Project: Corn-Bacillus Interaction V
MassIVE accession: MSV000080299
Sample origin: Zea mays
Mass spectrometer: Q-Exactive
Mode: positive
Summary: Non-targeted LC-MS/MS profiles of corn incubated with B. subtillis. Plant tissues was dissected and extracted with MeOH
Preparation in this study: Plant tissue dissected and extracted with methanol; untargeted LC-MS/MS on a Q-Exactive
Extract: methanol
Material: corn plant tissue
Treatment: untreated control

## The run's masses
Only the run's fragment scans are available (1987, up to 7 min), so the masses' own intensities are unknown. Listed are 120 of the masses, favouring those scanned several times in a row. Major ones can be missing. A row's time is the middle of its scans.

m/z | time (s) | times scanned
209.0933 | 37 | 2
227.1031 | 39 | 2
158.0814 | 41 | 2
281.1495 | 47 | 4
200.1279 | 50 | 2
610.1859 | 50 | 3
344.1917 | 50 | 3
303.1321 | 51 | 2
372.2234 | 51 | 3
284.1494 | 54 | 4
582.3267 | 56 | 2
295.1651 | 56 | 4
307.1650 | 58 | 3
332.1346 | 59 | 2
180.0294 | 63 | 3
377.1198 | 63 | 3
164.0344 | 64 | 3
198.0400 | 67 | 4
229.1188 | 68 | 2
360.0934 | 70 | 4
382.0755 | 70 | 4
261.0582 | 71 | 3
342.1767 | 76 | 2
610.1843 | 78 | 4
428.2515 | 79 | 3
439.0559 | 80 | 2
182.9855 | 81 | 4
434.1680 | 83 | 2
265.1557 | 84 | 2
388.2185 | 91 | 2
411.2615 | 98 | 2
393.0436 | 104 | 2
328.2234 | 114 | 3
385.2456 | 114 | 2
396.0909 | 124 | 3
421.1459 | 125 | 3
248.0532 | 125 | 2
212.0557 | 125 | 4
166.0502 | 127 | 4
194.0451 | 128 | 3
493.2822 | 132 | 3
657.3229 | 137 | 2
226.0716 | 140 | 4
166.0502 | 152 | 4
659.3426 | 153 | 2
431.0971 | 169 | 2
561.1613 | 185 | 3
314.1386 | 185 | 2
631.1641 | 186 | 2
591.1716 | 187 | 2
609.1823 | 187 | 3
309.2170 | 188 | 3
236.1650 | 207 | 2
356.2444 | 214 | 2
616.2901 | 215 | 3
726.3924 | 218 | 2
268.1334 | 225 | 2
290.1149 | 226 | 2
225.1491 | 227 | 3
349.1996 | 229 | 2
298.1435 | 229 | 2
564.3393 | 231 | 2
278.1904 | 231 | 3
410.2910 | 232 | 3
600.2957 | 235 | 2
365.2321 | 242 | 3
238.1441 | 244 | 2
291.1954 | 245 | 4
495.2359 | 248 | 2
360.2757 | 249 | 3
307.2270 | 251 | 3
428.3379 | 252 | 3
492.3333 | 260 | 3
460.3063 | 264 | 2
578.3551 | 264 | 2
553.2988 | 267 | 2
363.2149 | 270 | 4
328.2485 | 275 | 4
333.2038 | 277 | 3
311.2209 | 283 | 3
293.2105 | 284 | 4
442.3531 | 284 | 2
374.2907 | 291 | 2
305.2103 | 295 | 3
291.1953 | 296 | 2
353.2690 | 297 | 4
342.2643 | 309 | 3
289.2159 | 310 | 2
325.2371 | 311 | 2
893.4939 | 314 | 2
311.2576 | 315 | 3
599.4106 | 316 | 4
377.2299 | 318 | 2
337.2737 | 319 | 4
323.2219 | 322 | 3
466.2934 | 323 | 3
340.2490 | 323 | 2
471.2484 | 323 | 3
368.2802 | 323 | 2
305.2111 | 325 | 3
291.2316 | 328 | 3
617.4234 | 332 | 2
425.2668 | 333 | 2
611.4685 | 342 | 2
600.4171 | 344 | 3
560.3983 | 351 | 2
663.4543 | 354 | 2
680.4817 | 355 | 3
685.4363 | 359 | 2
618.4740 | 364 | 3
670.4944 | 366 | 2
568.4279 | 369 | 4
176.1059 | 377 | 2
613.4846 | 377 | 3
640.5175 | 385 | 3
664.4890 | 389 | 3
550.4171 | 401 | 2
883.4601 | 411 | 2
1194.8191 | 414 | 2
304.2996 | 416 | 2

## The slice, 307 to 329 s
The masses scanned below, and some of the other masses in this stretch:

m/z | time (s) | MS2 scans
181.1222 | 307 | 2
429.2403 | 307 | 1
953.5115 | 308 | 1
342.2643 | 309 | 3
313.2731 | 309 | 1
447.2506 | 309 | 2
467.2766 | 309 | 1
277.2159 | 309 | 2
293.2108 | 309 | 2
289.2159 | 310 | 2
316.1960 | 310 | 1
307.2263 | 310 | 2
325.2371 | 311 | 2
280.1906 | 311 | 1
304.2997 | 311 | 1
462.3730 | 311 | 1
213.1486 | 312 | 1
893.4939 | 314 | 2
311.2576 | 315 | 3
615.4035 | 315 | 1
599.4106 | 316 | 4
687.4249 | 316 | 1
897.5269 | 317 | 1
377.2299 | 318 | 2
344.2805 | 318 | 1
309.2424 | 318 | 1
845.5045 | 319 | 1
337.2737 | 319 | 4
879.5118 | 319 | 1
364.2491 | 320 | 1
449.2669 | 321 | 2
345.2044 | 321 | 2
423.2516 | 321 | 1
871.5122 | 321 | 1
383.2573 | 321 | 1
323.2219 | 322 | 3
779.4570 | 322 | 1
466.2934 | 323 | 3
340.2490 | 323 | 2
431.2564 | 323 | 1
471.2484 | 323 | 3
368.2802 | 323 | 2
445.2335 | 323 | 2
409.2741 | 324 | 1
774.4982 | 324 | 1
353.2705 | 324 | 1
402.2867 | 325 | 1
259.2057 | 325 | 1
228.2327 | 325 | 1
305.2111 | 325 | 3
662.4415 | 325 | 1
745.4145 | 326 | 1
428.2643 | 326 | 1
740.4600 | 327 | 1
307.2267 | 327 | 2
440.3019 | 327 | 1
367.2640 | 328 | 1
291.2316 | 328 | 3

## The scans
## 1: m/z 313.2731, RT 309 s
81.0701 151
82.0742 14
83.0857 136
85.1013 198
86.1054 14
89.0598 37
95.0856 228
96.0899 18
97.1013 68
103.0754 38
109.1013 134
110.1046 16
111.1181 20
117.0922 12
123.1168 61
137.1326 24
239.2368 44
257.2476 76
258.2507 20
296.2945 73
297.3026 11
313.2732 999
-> Probably MG 16:0, C19H38O4, as [M+H-H2O]+. (p = 0.76).
Peak formulas, by exact mass: 313.2732 C19H37O3+ precursor; 257.2476 C16H33O2+; 239.2368 C16H31O+; 137.1326 C10H17+; 123.1168 C9H15+; 109.1013 C8H13+; 103.0754 C5H11O2+; 97.1013 C7H13+; 95.0856 C7H11+; 85.1013 C6H13+; 83.0857 C6H11+; 81.0701 C6H9+

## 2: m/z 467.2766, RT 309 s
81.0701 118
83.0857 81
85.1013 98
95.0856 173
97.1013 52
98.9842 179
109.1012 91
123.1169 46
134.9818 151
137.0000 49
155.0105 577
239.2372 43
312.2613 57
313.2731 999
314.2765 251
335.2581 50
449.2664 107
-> Ion formula probably C22H44O8P+. (p = 0.86). Class: Glycerophospholipids.
Peak formulas, by exact mass: 449.2664 C22H42O7P+; 335.2581 C21H35O3+; 313.2731 C19H37O3+; 239.2372 C16H31O+; 155.0105 C3H8O5P+; 137.0000 C3H6O4P+; 123.1169 C9H15+; 109.1012 C8H13+; 98.9842 H4O4P+; 97.1013 C7H13+; 95.0856 C7H11+; 85.1013 C6H13+; 83.0857 C6H11+; 81.0701 C6H9+

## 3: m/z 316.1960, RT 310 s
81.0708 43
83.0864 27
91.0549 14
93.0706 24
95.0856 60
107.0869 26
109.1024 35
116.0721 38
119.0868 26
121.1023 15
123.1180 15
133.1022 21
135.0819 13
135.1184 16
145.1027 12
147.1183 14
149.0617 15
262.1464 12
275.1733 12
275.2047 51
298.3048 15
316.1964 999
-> Small ions: 95.0856 C7H11+, 93.0706 C7H9+, 91.0549 C7H7+, 83.0864 C6H11+, 81.0708 C6H9+. Possible markers: 91.0549 (benzyl or tropylium). No formula scored well. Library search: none.

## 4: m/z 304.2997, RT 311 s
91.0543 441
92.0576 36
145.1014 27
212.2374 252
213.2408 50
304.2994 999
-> [M]+ of C21H38N; probably Benzododecinium, CCCCCCCCCCCC[N+](C)(C)Cc1ccccc1 or a near isomer. (p = 0.78). Class: Benzene and substituted derivatives.
Peak formulas, by exact mass: 304.2994 C21H38N+ precursor; 212.2374 C14H30N+; 145.1014 C11H13+; 91.0543 C7H7+

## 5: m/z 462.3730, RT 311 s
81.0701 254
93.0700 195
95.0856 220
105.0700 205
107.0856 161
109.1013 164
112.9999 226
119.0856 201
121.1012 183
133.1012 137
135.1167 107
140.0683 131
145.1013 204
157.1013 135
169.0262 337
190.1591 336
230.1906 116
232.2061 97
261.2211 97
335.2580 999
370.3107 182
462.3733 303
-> Small ions: 157.1013 C12H13+, 145.1013 C11H13+, 135.1167 C10H15+, 133.1012 C10H13+, 119.0856 C9H11+, 109.1013 C8H13+, 107.0856 C8H11+, 105.0700 C8H9+, 95.0856 C7H11+, 93.0700 C7H9+, 81.0701 C6H9+. No formula scored well. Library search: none.

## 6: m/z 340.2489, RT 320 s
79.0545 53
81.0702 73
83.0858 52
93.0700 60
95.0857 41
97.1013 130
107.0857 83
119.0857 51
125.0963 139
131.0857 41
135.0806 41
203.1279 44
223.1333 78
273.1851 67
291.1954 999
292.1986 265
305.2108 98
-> Tentatively the lipid FA 18:4;O2 methyl ester (C19H30O4, [M+NH4]+). (p = 0.56).
Peak formulas, by exact mass: 305.2108 C19H29O3+; 291.1954 C18H27O3+; 273.1851 C18H25O2+; 223.1333 C13H19O3+; 203.1279 C10H19O4+; 135.0806 C9H11O+; 131.0857 C10H11+; 125.0963 C8H13O+; 119.0857 C9H11+; 107.0857 C8H11+; 97.1013 C7H13+; 95.0857 C7H11+; 93.0700 C7H9+; 83.0858 C6H11+; 81.0702 C6H9+; 79.0545 C6H7+

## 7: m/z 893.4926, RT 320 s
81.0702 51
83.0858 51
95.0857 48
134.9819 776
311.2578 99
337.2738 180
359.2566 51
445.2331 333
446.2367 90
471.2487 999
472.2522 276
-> Small ions: 83.0858 C6H11+, 81.0702 C6H9+. No formula scored well. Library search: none.

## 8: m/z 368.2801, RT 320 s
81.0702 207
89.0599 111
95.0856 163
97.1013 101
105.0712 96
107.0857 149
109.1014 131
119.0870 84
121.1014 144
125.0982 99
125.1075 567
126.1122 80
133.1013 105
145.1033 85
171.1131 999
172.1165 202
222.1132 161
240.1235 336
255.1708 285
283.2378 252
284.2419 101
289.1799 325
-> The ion is C21H38NO4+. Much of the strong signal is not assigned to this ion.

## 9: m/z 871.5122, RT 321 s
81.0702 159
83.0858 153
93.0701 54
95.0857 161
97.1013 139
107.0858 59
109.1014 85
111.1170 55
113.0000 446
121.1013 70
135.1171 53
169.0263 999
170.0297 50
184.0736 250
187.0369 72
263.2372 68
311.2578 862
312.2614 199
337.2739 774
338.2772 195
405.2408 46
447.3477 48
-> Ion formula probably C40H82NaO14P2+. This scan alone may not settle the call. (p = 0.71).
Peak formulas, by exact mass: 337.2739 C21H37O3+; 263.2372 C18H31O+; 135.1171 C10H15+; 111.1170 C8H15+; 109.1014 C8H13+; 107.0858 C8H11+; 97.1013 C7H13+; 95.0857 C7H11+; 93.0701 C7H9+; 83.0858 C6H11+; 81.0702 C6H9+

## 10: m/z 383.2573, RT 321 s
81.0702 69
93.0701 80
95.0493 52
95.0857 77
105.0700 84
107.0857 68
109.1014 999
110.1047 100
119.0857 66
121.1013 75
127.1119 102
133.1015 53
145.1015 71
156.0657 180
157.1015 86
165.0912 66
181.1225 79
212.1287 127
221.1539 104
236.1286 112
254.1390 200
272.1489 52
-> Likely formula C25H34O3 ([M+H]+, ion C25H35O3+). (p = 0.89).
Peak formulas, by exact mass: 221.1539 C14H21O2+; 181.1225 C11H17O2+; 165.0912 C10H13O2+; 157.1015 C12H13+; 145.1015 C11H13+; 133.1015 C10H13+; 127.1119 C8H15O+; 119.0857 C9H11+; 109.1014 C8H13+; 107.0857 C8H11+; 105.0700 C8H9+; 95.0857 C7H11+; 95.0493 C6H7O+; 93.0701 C7H9+; 81.0702 C6H9+

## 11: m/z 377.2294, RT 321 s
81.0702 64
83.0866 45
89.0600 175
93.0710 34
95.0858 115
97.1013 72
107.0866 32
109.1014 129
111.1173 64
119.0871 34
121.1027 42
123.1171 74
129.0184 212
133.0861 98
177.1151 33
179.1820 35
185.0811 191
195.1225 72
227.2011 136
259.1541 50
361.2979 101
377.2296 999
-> Likely formula C20H34O5 ([M+Na]+, ion C20H34NaO5+). (p = 0.76).
Peak formulas, by exact mass: 377.2296 C20H34NaO5+ precursor; 259.1541 C13H23O5+; 227.2011 C14H27O2+; 195.1225 C8H19O5+; 185.0811 C9H13O4+; 129.0184 C5H5O4+; 123.1171 C9H15+; 111.1173 C8H15+; 109.1014 C8H13+; 107.0866 C8H11+; 97.1013 C7H13+; 95.0858 C7H11+; 93.0710 C7H9+; 83.0866 C6H11+; 81.0702 C6H9+

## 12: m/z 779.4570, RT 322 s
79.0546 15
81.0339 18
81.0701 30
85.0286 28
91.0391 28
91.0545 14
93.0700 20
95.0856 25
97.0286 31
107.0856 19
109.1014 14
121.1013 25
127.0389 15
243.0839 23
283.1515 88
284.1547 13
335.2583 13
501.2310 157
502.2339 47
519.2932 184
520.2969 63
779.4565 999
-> Likely formula C40H68O13 ([M+Na]+, ion C40H68NaO13+). (p = 0.78).
Peak formulas, by exact mass: 779.4565 C40H68NaO13+ precursor; 335.2583 C21H35O3+; 283.1515 C13H24NaO5+; 243.0839 C9H16NaO6+; 127.0389 C6H7O3+; 109.1014 C8H13+; 107.0856 C8H11+; 97.0286 C5H5O2+; 95.0856 C7H11+; 93.0700 C7H9+; 91.0545 C7H7+; 91.0391 C3H7O3+; 85.0286 C4H5O2+; 81.0701 C6H9+; 81.0339 C5H5O+; 79.0546 C6H7+

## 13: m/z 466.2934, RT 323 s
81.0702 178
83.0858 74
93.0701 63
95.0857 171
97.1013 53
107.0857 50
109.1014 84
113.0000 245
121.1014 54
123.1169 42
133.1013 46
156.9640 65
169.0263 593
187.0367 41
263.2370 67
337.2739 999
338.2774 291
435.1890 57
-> [M+NH4]+ of C22H41O7P; a weak lead is CCCCCC=CCC=CCCCCCCCC(=O)OCC(O)COP(=O)(O)OC or something close to it. (p = 0.51). Class: Glycerophospholipids.
Peak formulas, by exact mass: 337.2739 C21H37O3+; 263.2370 C18H31O+; 187.0367 C4H12O6P+; 169.0263 C4H10O5P+; 133.1013 C10H13+; 123.1169 C9H15+; 113.0000 CH6O4P+; 109.1014 C8H13+; 107.0857 C8H11+; 97.1013 C7H13+; 95.0857 C7H11+; 93.0701 C7H9+; 83.0858 C6H11+; 81.0702 C6H9+

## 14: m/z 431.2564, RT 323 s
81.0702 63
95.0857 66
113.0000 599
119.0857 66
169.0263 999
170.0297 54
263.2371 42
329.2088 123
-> Ion formula probably C22H40O6P+. Another ion of the same compound would help confirm this. (p = 0.90).
Peak formulas, by exact mass: 329.2088 C14H34O6P+; 263.2371 C18H31O+; 169.0263 C4H10O5P+; 119.0857 C9H11+; 113.0000 CH6O4P+; 95.0857 C7H11+; 81.0702 C6H9+

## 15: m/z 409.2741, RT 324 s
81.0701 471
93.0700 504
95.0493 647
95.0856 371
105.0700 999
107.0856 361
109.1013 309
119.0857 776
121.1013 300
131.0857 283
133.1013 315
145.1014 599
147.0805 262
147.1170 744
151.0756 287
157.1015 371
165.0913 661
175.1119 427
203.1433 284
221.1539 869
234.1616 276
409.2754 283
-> Likely formula C27H36O3 ([M+H]+, ion C27H37O3+). (p = 0.82). Class: Prenol lipids.
Peak formulas, by exact mass: 409.2754 C27H37O3+ precursor; 234.1616 C15H22O2+•; 221.1539 C14H21O2+; 203.1433 C14H19O+; 175.1119 C12H15O+; 165.0913 C10H13O2+; 157.1015 C12H13+; 151.0756 C9H11O2+; 147.1170 C11H15+; 147.0805 C10H11O+; 145.1014 C11H13+; 133.1013 C10H13+; 131.0857 C10H11+; 119.0857 C9H11+; 109.1013 C8H13+; 107.0856 C8H11+; 105.0700 C8H9+; 95.0856 C7H11+; 95.0493 C6H7O+; 93.0700 C7H9+; 81.0701 C6H9+
Possible structures for C27H36O3 [M+H]+ (probability): 0.23 Apo-10'-violaxanthal, CC(C=CC=O)=CC=CC=C(C)C=CC=C(C)C=CC12OC1(C)CC(O)CC2(C)C; 0.05 CC(C=CC=O)=CC=CC=C(C)C=CC=C(C)C1C=C2C(C)(C)CC(O)CC2(C)O1 (in silico); 0.03 CC(=O)CCCC(C)(C)C(=O)C=CC(C)=CC=CC(C)=CC=CC=C(C)C=CC=O; 0.69 other

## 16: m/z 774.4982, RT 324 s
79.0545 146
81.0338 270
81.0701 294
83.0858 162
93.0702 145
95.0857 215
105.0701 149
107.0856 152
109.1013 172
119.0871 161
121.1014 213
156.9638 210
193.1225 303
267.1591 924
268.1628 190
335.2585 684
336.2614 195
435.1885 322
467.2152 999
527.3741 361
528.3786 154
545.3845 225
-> Likely formula C40H68O13 ([M+NH4]+, ion C40H72NO13+). Another ion of the same compound would help confirm this. (p = 0.72).
Peak formulas, by exact mass: 467.2152 C20H35O12+; 435.1885 C19H31O11+; 335.2585 C21H35O3+; 267.1591 C15H23O4+; 193.1225 C12H17O2+; 109.1013 C8H13+; 107.0856 C8H11+; 105.0701 C8H9+; 95.0857 C7H11+; 93.0702 C7H9+; 83.0858 C6H11+; 81.0701 C6H9+; 81.0338 C5H5O+; 79.0545 C6H7+

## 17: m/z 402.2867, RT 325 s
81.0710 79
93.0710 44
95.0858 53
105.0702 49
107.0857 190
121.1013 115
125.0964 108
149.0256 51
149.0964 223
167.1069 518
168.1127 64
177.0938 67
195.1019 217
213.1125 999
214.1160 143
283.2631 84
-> Ion formula probably C21H40NO6+. (p = 0.66).
Peak formulas, by exact mass: 283.2631 C18H35O2+; 213.1125 C11H17O4+; 195.1019 C11H15O3+; 167.1069 C10H15O2+; 149.0964 C10H13O+; 125.0964 C8H13O+; 107.0857 C8H11+; 105.0702 C8H9+; 95.0858 C7H11+; 93.0710 C7H9+; 81.0710 C6H9+

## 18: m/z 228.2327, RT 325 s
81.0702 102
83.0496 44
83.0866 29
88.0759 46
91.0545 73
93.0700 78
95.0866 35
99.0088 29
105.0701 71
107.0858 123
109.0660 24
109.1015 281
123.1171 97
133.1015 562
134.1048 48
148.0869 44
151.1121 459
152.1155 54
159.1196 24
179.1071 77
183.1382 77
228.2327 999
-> Ion formula probably C14H30NO+.

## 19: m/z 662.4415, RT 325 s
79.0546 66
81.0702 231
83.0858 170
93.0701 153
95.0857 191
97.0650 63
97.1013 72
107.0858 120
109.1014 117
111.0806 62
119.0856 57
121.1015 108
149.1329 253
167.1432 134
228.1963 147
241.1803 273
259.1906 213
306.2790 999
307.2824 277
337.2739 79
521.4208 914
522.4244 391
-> Ion formula probably C34H65NO9P+.
Peak formulas, by exact mass: 521.4208 C32H57O5+; 337.2739 C21H37O3+; 306.2790 C20H36NO+; 259.1906 C14H27O4+; 241.1803 C14H25O3+; 228.1963 C13H26NO2+; 167.1432 C11H19O+; 149.1329 C11H17+; 119.0856 C9H11+; 111.0806 C7H11O+; 109.1014 C8H13+; 107.0858 C8H11+; 97.1013 C7H13+; 97.0650 C6H9O+; 95.0857 C7H11+; 93.0701 C7H9+; 83.0858 C6H11+; 81.0702 C6H9+; 79.0546 C6H7+

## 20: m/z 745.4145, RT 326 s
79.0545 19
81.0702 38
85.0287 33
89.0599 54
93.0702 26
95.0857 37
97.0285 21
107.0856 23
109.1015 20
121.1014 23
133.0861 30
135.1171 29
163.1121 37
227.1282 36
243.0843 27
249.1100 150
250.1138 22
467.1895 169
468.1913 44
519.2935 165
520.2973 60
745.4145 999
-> Ion formula probably C39H62NaO12+. (p = 0.59).
Peak formulas, by exact mass: 745.4145 C39H62NaO12+ precursor; 249.1100 C12H18NaO4+; 243.0843 C9H16NaO6+; 227.1282 C12H19O4+; 163.1121 C11H15O+; 135.1171 C10H15+; 133.0861 C6H13O3+; 109.1015 C8H13+; 107.0856 C8H11+; 97.0285 C5H5O2+; 95.0857 C7H11+; 93.0702 C7H9+; 89.0599 C4H9O2+; 85.0287 C4H5O2+; 81.0702 C6H9+; 79.0545 C6H7+

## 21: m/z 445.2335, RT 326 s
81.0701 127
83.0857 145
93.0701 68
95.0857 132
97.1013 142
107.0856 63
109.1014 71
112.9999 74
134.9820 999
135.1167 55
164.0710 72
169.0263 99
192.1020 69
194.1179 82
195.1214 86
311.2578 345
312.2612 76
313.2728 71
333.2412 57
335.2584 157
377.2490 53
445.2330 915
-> Likely formula C20H39O7P ([M+Na]+, ion C20H39NaO7P+). (p = 0.79).
Peak formulas, by exact mass: 445.2330 C20H39NaO7P+ precursor; 333.2412 C19H34NaO3+; 313.2728 C19H37O3+; 135.1167 C10H15+; 134.9820 CH5NaO4P+; 109.1014 C8H13+; 107.0856 C8H11+; 97.1013 C7H13+; 95.0857 C7H11+; 93.0701 C7H9+; 83.0857 C6H11+; 81.0701 C6H9+
Possible structures for C20H39O7P [M+Na]+ (probability): 0.12 CCCCCCC=CCCCCCCCC(=O)OCC(O)COP(=O)(O)OC (in silico); 0.88 other

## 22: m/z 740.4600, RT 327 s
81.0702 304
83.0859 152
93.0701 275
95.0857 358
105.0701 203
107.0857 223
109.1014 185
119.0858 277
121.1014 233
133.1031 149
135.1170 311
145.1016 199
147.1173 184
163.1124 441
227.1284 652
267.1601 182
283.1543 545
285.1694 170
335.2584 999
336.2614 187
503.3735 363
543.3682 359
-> Ion formula probably C39H66NO12+. (p = 0.64).
Peak formulas, by exact mass: 543.3682 C33H51O6+; 503.3735 C31H51O5+; 335.2584 C21H35O3+; 285.1694 C15H25O5+; 283.1543 C15H23O5+; 267.1601 C15H23O4+; 227.1284 C12H19O4+; 163.1124 C11H15O+; 147.1173 C11H15+; 145.1016 C11H13+; 135.1170 C10H15+; 119.0858 C9H11+; 109.1014 C8H13+; 107.0857 C8H11+; 105.0701 C8H9+; 95.0857 C7H11+; 93.0701 C7H9+; 83.0859 C6H11+; 81.0702 C6H9+

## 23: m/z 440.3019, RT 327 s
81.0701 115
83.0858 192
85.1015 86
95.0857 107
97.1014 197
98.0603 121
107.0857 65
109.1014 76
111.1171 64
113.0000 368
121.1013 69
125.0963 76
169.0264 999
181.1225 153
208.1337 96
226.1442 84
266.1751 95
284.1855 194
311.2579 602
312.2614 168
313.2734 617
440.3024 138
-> Ion formula probably C24H42NO6+. Another ion of the same compound would help confirm this. (p = 0.65).
Peak formulas, by exact mass: 440.3024 C24H42NO6+ precursor; 313.2734 C19H37O3+; 311.2579 C19H35O3+; 284.1855 C15H26NO4+; 266.1751 C15H24NO3+; 226.1442 C12H20NO3+; 208.1337 C12H18NO2+; 181.1225 C11H17O2+; 125.0963 C8H13O+; 111.1171 C8H15+; 109.1014 C8H13+; 107.0857 C8H11+; 98.0603 C5H8NO+; 97.1014 C7H13+; 95.0857 C7H11+; 85.1015 C6H13+; 83.0858 C6H11+; 81.0701 C6H9+

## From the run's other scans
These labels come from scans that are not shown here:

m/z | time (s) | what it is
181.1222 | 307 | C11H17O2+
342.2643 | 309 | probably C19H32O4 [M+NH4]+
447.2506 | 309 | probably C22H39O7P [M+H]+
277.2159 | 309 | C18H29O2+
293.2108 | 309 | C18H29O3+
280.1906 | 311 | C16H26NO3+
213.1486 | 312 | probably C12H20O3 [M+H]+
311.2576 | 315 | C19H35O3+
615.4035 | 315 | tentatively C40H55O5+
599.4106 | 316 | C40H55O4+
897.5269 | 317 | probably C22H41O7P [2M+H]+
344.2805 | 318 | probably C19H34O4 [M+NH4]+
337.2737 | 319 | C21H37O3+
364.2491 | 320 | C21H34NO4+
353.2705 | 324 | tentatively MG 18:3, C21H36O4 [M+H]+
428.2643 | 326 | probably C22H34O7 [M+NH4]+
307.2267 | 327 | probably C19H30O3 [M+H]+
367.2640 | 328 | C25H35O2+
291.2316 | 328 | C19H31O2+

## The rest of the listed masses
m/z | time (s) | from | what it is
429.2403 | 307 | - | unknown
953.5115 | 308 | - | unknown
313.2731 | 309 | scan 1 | likely MG 16:0, C19H38O4 [M+H-H2O]+
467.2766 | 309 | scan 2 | tentatively C22H44O8P+
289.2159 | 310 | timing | probably [M+H-2H2O]+ of the molecule that gives 342.2643 (C19H32O4)
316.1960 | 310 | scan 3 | unknown
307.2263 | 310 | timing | probably [M+H-H2O]+ of the molecule that gives 342.2643 (C19H32O4)
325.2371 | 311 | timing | probably [M+H]+ of the molecule that gives 342.2643 (C19H32O4)
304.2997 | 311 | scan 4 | likely Benzododecinium or an isomer, C21H38N [M]+, usually a lab contaminant
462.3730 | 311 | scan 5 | unknown
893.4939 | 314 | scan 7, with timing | probably [2M+H]+ of the molecule that gives 447.2506 (C22H39O7P)
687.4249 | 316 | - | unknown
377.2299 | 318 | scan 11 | probably C20H34O5 [M+Na]+
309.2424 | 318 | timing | probably [M+H-H2O]+ of the molecule that gives 344.2805 (C19H34O4)
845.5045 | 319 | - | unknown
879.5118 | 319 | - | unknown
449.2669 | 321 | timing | probably [M+H]+ of the molecule that gives 466.2934 (tentatively CCCCCC=CCC=CCCCCCCCC(=O)OCC(O)COP(=O)(O)OC or an isomer)
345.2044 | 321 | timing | probably [M+Na]+ of the molecule that gives 340.2490 (tentatively FA 18:4;O2 methyl ester)
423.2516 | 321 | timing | probably [M+H]+ of the molecule that gives 445.2335 (C20H39O7P)
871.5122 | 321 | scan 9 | tentatively C40H82NaO14P2+
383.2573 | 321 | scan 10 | probably C25H34O3 [M+H]+
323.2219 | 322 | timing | probably [M+H]+ of the molecule that gives 340.2490 (tentatively FA 18:4;O2 methyl ester)
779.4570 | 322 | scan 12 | probably C40H68O13 [M+Na]+
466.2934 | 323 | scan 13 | tentatively CCCCCC=CCC=CCCCCCCCC(=O)OCC(O)COP(=O)(O)OC or an isomer, C22H41O7P [M+NH4]+
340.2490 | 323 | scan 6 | tentatively FA 18:4;O2 methyl ester, C19H30O4 [M+NH4]+
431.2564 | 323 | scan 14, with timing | tentatively C22H40O6P+, though it may just be [M+Na]+ of the molecule that gives 409.2741 (C27H36O3)
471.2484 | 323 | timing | probably [M+Na]+ of the molecule that gives 466.2934 (tentatively CCCCCC=CCC=CCCCCCCCC(=O)OCC(O)COP(=O)(O)OC or an isomer)
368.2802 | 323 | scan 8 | probably C21H38NO4+ (the spectrum may be mixed)
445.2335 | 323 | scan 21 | probably C20H39O7P [M+Na]+
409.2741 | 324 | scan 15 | probably C27H36O3 [M+H]+
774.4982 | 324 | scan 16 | probably C40H68O13 [M+NH4]+
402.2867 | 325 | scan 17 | tentatively C21H40NO6+
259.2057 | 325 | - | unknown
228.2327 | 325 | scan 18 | tentatively C14H30NO+
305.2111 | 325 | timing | probably [M+H-H2O]+ of the molecule that gives 340.2490 (tentatively FA 18:4;O2 methyl ester)
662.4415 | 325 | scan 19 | tentatively C34H65NO9P+
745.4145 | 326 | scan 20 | tentatively C39H62NaO12+
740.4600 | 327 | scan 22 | tentatively C39H66NO12+
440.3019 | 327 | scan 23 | tentatively C24H42NO6+

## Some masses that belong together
- At 309 s, 4 masses probably come from one molecule, C19H32O4: 342.2643 [M+NH4]+, 325.2371 [M+H]+, 307.2263 [M+H-H2O]+ and 289.2159 [M+H-2H2O]+.
- At 309 s, 2 masses probably come from one molecule, C22H39O7P: 447.2506 [M+H]+ and 893.4939 [2M+H]+.
- At 318 s, 2 masses probably come from one molecule, C19H34O4: 344.2805 [M+NH4]+ and 309.2424 [M+H-H2O]+.
- At 323 s, 3 masses probably come from one molecule, tentatively CCCCCC=CCC=CCCCCCCCC(=O)OCC(O)COP(=O)(O)OC or an isomer (C22H41O7P): 466.2934 [M+NH4]+, 449.2669 [M+H]+ and 471.2484 [M+Na]+.
- At 323 s, 4 masses probably come from one molecule, tentatively FA 18:4;O2 methyl ester (C19H30O4): 340.2490 [M+NH4]+, 323.2219 [M+H]+, 345.2044 [M+Na]+ and 305.2111 [M+H-H2O]+.
- At 323 s, 2 masses probably come from one molecule, C20H39O7P: 445.2335 [M+Na]+ and 423.2516 [M+H]+.